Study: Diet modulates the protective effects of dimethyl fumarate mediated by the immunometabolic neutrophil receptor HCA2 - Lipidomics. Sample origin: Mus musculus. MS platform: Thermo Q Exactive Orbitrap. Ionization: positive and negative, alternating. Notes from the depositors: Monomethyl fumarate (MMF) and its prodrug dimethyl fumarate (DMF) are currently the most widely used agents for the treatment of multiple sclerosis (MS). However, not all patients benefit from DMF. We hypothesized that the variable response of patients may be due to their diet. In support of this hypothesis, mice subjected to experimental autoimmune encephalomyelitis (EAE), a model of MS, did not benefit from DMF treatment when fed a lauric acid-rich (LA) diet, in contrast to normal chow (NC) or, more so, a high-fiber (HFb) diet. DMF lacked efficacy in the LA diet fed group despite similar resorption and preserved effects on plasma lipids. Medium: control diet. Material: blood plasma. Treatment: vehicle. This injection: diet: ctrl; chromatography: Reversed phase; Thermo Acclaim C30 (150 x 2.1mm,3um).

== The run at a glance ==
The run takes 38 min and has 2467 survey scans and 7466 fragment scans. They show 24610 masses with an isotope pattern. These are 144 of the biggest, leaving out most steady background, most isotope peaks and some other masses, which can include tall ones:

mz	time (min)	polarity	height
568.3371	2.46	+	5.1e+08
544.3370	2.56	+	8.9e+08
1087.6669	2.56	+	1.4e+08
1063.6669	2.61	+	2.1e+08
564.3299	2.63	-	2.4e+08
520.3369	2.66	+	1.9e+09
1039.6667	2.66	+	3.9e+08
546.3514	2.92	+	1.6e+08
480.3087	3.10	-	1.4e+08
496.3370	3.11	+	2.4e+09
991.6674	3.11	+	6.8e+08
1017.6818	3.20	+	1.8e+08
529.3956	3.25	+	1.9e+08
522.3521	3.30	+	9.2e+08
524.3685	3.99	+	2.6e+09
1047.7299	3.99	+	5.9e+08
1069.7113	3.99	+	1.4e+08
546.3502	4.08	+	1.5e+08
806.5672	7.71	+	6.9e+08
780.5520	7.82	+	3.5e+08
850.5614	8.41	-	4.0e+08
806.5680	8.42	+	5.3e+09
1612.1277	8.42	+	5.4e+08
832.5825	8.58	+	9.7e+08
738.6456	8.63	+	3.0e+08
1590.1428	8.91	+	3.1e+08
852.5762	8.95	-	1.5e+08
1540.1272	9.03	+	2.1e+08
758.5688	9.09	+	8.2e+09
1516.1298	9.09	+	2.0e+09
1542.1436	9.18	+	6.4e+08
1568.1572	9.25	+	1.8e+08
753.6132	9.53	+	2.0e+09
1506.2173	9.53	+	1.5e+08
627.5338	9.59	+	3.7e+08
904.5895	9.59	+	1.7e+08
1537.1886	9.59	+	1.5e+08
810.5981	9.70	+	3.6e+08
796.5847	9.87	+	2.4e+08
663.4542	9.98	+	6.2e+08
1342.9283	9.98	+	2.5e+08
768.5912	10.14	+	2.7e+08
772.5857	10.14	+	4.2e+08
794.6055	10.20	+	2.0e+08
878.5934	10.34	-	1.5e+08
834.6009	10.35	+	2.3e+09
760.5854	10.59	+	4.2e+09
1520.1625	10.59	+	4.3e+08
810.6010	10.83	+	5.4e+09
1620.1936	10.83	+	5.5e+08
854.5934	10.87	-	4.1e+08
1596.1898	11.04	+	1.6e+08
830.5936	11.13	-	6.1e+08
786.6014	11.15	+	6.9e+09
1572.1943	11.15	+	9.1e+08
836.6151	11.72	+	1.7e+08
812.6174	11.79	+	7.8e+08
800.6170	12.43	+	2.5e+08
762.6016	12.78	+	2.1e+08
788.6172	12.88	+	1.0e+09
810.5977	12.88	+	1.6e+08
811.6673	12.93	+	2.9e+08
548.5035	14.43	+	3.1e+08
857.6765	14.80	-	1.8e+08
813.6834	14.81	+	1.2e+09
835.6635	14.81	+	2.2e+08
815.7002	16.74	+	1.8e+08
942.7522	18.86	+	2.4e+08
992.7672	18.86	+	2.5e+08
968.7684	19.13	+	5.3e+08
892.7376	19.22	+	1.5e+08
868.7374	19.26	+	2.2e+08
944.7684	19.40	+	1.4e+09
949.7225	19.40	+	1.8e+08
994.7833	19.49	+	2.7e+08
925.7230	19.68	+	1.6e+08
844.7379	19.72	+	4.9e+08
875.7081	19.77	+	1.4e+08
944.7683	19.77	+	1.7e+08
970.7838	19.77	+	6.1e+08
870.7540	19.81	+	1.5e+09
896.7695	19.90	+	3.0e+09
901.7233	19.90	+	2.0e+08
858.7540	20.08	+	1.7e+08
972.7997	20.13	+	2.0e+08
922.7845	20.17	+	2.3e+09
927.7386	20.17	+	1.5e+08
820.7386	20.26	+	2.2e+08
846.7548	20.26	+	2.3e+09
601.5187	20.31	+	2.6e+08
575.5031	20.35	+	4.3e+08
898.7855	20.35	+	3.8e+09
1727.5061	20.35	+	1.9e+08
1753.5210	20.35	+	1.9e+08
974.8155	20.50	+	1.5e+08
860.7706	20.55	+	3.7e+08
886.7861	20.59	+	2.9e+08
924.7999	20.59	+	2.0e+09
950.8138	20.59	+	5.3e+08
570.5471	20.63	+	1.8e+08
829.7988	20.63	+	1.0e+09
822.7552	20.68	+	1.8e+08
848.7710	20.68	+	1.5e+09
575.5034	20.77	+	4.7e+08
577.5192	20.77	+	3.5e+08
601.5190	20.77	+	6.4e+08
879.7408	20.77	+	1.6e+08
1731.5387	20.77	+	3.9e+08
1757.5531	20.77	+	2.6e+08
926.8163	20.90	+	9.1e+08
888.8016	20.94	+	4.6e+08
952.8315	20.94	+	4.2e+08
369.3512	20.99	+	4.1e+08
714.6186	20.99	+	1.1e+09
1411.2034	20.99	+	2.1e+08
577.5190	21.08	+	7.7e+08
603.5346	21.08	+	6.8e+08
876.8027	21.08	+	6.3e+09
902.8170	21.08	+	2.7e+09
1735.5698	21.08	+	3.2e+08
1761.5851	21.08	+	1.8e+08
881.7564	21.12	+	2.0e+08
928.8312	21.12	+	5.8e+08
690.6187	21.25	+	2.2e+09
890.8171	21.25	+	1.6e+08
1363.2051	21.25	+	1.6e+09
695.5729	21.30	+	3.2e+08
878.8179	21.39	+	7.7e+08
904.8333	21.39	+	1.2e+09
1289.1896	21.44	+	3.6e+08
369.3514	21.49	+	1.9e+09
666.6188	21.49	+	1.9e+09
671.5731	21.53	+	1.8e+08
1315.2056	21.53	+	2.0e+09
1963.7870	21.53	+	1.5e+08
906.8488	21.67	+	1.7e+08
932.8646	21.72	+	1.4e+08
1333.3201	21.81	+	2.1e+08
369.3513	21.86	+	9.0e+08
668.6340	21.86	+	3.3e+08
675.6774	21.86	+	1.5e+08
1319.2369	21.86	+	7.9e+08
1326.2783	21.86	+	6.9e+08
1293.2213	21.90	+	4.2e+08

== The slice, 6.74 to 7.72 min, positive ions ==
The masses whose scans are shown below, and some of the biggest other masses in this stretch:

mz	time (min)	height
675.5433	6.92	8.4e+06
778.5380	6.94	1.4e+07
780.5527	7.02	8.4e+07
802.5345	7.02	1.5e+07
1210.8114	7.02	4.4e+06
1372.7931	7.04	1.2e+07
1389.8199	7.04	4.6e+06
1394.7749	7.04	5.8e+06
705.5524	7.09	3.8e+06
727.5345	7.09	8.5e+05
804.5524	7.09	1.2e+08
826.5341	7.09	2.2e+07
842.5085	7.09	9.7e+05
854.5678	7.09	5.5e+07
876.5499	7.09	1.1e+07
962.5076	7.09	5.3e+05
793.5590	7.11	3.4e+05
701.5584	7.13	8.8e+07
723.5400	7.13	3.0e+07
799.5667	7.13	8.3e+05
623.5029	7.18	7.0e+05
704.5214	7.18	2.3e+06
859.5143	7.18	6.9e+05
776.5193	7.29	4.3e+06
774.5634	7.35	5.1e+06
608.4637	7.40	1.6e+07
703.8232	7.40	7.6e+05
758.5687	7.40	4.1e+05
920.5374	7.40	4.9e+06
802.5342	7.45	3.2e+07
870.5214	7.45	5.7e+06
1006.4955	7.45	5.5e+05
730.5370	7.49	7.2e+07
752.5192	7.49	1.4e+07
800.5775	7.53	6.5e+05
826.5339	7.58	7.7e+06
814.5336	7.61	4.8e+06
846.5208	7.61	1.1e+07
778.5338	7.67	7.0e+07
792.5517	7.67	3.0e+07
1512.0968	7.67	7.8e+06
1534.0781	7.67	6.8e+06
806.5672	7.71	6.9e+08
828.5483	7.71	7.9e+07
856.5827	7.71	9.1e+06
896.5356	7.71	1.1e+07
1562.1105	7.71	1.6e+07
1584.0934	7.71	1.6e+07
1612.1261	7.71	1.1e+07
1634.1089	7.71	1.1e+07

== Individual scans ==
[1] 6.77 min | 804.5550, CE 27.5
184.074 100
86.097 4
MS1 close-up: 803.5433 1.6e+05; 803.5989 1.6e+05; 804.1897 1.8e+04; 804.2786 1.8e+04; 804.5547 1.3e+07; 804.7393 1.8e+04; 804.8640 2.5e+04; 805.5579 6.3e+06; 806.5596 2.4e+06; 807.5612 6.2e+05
Lipid PC 38:7 (C46H78NO8P, [M+H]+); chains and positions are not fixed. Estimated probability 1.00.
Annotated peaks:
- 184.074 = C5H15NO4P+

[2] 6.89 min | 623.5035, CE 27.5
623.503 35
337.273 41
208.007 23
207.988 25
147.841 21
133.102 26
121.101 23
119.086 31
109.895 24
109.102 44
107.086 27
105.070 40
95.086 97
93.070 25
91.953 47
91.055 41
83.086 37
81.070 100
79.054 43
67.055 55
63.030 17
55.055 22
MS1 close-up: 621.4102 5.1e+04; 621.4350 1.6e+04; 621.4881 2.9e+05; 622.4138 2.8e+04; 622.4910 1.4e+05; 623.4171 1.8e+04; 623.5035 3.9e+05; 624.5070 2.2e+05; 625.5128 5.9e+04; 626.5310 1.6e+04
Best ion formula, uncertain: C41H67O4+.
Annotated peaks:
- 623.503 = precursor
- 337.273 = C21H37O3+
- 133.102 = C10H13+
- 121.101 = C9H13+
- 119.086 = C9H11+
- 109.102 = C8H13+
- 107.086 = C8H11+
- 105.070 = C8H9+
- 95.086 = C7H11+
- 93.070 = C7H9+
- 91.055 = C7H7+
- 83.086 = C6H11+
- 81.070 = C6H9+
- 79.054 = C6H7+
- 67.055 = C5H7+
- 55.055 = C4H7+

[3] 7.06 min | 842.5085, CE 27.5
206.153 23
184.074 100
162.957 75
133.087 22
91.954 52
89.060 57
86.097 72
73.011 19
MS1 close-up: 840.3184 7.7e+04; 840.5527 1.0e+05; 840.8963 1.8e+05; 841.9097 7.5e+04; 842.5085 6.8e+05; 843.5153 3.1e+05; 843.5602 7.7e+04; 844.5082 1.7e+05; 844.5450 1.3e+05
This mass peaks at the same time as that of scan 1, and together they fit one molecule, C46H78NO8P, as [M+H]+ there and [M+K]+ here. Lipid PC 38:7 (C46H78NO8P, [M+K]+); chains and positions are not fixed. This ion alone may not settle the call. Estimated probability 0.91.
Annotated peaks:
- 162.957 = C2H5KO4P+
- 86.097 = C5H12N+

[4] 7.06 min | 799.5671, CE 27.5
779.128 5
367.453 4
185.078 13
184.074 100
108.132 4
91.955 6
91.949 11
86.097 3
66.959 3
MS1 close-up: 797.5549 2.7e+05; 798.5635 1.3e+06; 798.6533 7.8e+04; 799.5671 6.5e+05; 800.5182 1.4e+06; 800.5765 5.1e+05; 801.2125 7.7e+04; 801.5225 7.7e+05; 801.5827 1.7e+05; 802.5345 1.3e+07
Probably PC 36:4;O, C44H80NO9P, as [M+H]+. What was isolated is the M+1 isotope of that ion. Estimated probability 0.77.

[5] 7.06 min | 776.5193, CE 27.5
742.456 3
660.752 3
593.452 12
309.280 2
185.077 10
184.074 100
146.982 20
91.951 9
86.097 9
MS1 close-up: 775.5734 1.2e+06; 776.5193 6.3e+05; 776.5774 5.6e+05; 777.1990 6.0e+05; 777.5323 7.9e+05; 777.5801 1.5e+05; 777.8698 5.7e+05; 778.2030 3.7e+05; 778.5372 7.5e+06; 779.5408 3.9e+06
Best ion formula, uncertain: C42H76NNaO8P+. Estimated probability 0.87. Likely class: Glycerophospholipids. A better scan would help confirm this.
Annotated peaks:
- 146.982 = C2H5NaO4P+
- 86.097 = C5H12N+

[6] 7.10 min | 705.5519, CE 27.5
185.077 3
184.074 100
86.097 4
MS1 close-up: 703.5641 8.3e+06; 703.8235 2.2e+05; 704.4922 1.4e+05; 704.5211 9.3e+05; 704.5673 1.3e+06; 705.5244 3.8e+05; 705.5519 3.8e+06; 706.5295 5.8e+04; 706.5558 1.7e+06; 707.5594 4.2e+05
C38H78N2O7P+; most likely C38H77N2O7P as [M+H]+. No structure assigned. Estimated probability 0.74.
Annotated peaks:
- 184.074 = C5H15NO4P+

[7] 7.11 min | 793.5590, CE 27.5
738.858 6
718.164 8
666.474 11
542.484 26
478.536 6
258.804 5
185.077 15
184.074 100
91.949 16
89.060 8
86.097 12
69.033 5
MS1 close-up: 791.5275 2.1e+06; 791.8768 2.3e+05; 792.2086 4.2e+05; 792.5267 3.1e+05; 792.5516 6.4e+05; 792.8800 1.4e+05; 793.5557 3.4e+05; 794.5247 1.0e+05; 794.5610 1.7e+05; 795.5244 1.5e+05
Fragments with one fitting formula: 89.060 C4H9O2+, 86.097 C5H12N+.

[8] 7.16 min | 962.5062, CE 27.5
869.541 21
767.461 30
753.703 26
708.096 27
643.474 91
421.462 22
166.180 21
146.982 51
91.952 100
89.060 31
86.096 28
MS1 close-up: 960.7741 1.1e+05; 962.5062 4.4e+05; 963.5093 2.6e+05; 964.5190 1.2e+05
Fragments with one fitting formula: 89.060 C4H9O2+, 86.096 C5H12N+.

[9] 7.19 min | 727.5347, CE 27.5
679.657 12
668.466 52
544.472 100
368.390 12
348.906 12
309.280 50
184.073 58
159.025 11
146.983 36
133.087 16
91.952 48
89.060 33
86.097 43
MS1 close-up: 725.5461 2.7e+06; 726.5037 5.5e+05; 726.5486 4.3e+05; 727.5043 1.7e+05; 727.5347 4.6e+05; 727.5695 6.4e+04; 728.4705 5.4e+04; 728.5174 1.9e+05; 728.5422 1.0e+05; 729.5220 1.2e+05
Comes out with scan 6, and together they fit one molecule, C38H77N2O7P, as [M+H]+ there and [M+Na]+ here. Probably SM 33:1;O3, C38H77N2O7P, as [M+Na]+. Estimated probability 0.80.
Annotated peaks:
- 668.466 = C35H68NNaO7P+ (C3H9N lost)
- 368.390 = C24H50NO+
- 309.280 = C20H37O2+
- 146.983 = C2H5NaO4P+
- 86.097 = C5H12N+

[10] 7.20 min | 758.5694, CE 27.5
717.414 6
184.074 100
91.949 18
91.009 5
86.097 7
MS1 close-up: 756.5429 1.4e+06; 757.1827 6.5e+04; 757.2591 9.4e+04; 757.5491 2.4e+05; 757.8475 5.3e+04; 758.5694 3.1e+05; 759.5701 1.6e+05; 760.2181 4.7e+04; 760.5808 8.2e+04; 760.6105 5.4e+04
Level 3: PC 34:2 | C42H80NO8P | [M+H]+.
Annotated peaks:
- 184.074 = C5H15NO4P+
- 86.097 = C5H12N+

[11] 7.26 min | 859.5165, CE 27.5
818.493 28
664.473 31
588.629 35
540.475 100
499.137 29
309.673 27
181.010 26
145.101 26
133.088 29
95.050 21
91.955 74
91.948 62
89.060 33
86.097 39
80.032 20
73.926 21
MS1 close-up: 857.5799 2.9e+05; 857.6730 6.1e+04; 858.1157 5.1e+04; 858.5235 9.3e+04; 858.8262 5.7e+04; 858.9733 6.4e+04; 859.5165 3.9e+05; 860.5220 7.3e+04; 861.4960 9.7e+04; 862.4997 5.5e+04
Fragments with one fitting formula: 145.101 C11H13+, 89.060 C4H9O2+, 86.097 C5H12N+.

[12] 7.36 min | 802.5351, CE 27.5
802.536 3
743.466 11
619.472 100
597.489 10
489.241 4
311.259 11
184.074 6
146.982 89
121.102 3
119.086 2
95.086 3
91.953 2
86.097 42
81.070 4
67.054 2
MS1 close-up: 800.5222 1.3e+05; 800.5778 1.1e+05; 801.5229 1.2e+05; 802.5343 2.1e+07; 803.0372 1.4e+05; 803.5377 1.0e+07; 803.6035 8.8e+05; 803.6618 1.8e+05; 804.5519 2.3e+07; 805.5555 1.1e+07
Elutes with scan 10, and together they fit one molecule, C42H80NO8P, as [M+H]+ there and [M+2Na-H]+ here. Without that clue: Ion formula C44H78NNaO8P+; adduct and structure open. Estimated probability 0.94. Likely class: Glycerophospholipids.
Annotated peaks:
- 802.536 = precursor
- 743.466 = C41H69NaO8P+ (C3H9N lost)
- 489.241 = C25H39NaO6P+
- 311.259 = C19H35O3+
- 146.982 = C2H5NaO4P+
- 86.097 = C5H12N+

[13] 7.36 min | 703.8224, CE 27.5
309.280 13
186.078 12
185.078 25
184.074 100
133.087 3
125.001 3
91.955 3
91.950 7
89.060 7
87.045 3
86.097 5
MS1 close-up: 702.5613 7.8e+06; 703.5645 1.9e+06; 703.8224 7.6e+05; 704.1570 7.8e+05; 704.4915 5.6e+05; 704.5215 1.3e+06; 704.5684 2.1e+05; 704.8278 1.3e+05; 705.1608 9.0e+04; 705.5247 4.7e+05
Fragments with one fitting formula: 89.060 C4H9O2+, 86.097 C5H12N+. The spectrum may be mixed.

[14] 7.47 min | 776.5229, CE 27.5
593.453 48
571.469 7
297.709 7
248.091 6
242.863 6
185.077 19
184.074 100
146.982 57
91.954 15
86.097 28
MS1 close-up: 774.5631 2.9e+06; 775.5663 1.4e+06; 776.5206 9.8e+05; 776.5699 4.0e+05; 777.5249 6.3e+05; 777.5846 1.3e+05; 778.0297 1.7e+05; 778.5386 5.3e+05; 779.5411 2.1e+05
Ion formula C42H76NNaO8P+; adduct and structure open. Estimated probability 0.99. Likely class: Glycerophospholipids.
Annotated peaks:
- 146.982 = C2H5NaO4P+
- 86.097 = C5H12N+

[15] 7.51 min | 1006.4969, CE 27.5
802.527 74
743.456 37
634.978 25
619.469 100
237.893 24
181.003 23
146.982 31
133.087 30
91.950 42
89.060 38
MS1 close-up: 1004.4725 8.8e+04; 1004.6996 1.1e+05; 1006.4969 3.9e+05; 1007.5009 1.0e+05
Fragments with one fitting formula: 133.087 C6H13O3+, 89.060 C4H9O2+.

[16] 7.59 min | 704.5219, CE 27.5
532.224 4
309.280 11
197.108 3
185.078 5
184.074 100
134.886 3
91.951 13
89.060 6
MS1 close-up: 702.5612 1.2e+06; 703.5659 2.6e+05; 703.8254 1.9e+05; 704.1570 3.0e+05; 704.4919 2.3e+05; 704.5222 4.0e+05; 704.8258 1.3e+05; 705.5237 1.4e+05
C38H75NO8P+; most likely C38H74NO8P as [M+H]+. No structure assigned. Estimated probability 0.89. Likely class: Glycerophospholipids. The spectrum may be mixed.
Annotated peaks:
- 309.280 = C20H37O2+
- 184.074 = C5H15NO4P+

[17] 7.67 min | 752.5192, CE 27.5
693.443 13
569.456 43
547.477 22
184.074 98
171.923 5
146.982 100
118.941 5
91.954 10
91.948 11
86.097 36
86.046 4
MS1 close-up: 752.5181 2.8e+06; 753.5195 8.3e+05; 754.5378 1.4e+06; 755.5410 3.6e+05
Ion formula C40H76NNaO8P+; adduct and structure open. Estimated probability 0.98. Likely class: Glycerophospholipids.
Annotated peaks:
- 146.982 = C2H5NaO4P+
- 86.097 = C5H12N+

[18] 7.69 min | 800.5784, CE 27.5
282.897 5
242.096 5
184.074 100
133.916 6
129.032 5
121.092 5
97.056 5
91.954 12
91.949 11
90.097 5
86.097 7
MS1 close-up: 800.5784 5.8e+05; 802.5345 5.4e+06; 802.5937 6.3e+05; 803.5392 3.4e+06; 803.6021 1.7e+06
Tentatively the lipid PC 36:3;O (C44H82NO9P, [M+H]+). A better scan would help confirm this. Estimated probability 0.66.
Annotated peaks:
- 184.074 = C5H15NO4P+
- 129.032 = C2H10O4P+
- 86.097 = C5H12N+

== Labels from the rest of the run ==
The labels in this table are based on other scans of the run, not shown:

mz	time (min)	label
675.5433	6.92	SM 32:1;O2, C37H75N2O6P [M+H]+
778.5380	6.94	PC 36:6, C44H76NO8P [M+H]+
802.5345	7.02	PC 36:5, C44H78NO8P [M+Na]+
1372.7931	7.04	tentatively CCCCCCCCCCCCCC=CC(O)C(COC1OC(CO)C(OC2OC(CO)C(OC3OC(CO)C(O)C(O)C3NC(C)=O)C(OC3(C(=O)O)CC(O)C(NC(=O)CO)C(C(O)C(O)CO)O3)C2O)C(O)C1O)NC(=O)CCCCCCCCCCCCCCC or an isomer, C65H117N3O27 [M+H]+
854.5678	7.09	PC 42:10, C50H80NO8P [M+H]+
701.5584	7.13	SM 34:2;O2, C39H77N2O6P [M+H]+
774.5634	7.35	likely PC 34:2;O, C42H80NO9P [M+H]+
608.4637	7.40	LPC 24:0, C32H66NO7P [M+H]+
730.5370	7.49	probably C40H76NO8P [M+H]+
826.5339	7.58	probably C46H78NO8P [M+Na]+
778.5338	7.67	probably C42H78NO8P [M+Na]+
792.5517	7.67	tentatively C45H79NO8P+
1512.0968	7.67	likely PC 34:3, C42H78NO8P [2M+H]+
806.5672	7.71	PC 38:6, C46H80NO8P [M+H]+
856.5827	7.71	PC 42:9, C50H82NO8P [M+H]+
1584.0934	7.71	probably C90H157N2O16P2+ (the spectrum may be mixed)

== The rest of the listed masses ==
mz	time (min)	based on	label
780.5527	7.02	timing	probably [M+H]+ of the molecule that gives 802.5345 (PC 36:5)
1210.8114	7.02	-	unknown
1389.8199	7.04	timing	probably [M+NH4]+ of the molecule that gives 1372.7931 (C65H117N3O27)
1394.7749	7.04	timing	probably [M+Na]+ of the molecule that gives 1372.7931 (C65H117N3O27)
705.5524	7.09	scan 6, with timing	probably [M+H]+ of the molecule that gives 727.5345 (likely SM 33:1;O3)
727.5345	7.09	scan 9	likely SM 33:1;O3, C38H77N2O7P [M+Na]+
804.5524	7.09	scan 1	PC 38:7, C46H78NO8P [M+H]+
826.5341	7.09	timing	probably [M+Na]+ of the molecule that gives 804.5524 (PC 38:7)
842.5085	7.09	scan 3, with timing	probably [M+K]+ of the molecule that gives 804.5524 (PC 38:7)
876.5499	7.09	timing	probably [M+Na]+ of the molecule that gives 854.5678 (PC 42:10)
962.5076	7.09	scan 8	unknown
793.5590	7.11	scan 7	unknown
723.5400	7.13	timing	probably [M+Na]+ of the molecule that gives 701.5584 (SM 34:2;O2)
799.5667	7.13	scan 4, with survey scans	probably an isotope peak of 798.5632
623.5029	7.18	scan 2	tentatively C41H67O4+
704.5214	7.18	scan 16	probably C38H74NO8P [M+H]+ (the spectrum may be mixed)
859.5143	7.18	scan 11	unknown
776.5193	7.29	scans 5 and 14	tentatively C42H76NNaO8P+
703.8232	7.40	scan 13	unknown
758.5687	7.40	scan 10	PC 34:2, C42H80NO8P [M+H]+
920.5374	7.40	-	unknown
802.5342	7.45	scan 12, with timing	C44H78NNaO8P+, though it may just be [M+2Na-H]+ of the molecule that gives 758.5687 (PC 34:2)
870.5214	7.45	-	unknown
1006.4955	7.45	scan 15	unknown
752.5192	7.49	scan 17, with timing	probably [M+Na]+ of the molecule that gives 730.5370 (C40H76NO8P)
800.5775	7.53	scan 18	tentatively PC 36:3;O, C44H82NO9P [M+H]+
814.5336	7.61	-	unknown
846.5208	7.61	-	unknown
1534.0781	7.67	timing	probably [2M+Na]+ of the molecule that gives 1512.0968 (likely PC 34:3)
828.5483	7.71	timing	probably [M+Na]+ of the molecule that gives 806.5672 (PC 38:6)
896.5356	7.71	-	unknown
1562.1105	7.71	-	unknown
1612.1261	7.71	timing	probably [2M+H]+ of the molecule that gives 806.5672 (PC 38:6)
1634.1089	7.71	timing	probably [2M+Na]+ of the molecule that gives 806.5672 (PC 38:6)

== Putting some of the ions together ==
- At 7.02 min, 2 masses probably come from one molecule, PC 36:5 (C44H78NO8P): 802.5345 [M+Na]+ and 780.5527 [M+H]+.
- At 7.04 min, 3 masses probably come from one molecule, tentatively CCCCCCCCCCCCCC=CC(O)C(COC1OC(CO)C(OC2OC(CO)C(OC3OC(CO)C(O)C(O)C3NC(C)=O)C(OC3(C(=O)O)CC(O)C(NC(=O)CO)C(C(O)C(O)CO)O3)C2O)C(O)C1O)NC(=O)CCCCCCCCCCCCCCC or an isomer (C65H117N3O27): 1372.7931 [M+H]+, 1394.7749 [M+Na]+ and 1389.8199 [M+NH4]+.
- At 7.09 min, 3 masses probably come from one molecule, PC 38:7 (C46H78NO8P): 804.5524 [M+H]+, 826.5341 [M+Na]+ and 842.5085 [M+K]+.
- At 7.09 min, 2 masses probably come from one molecule, likely SM 33:1;O3 (C38H77N2O7P): 727.5345 [M+Na]+ and 705.5524 [M+H]+.
- At 7.09 min, 2 masses probably come from one molecule, PC 42:10 (C50H80NO8P): 854.5678 [M+H]+ and 876.5499 [M+Na]+.
- At 7.13 min, 2 masses probably come from one molecule, SM 34:2;O2 (C39H77N2O6P): 701.5584 [M+H]+ and 723.5400 [M+Na]+.
- At 7.49 min, 2 masses probably come from one molecule, C40H76NO8P: 730.5370 [M+H]+ and 752.5192 [M+Na]+.
- At 7.67 min, 2 masses probably come from one molecule, likely PC 34:3 (C42H78NO8P): 1512.0968 [2M+H]+ and 1534.0781 [2M+Na]+.
- At 7.71 min, 4 masses probably come from one molecule, PC 38:6 (C46H80NO8P): 806.5672 [M+H]+, 828.5483 [M+Na]+, 1612.1261 [2M+H]+ and 1634.1089 [2M+Na]+.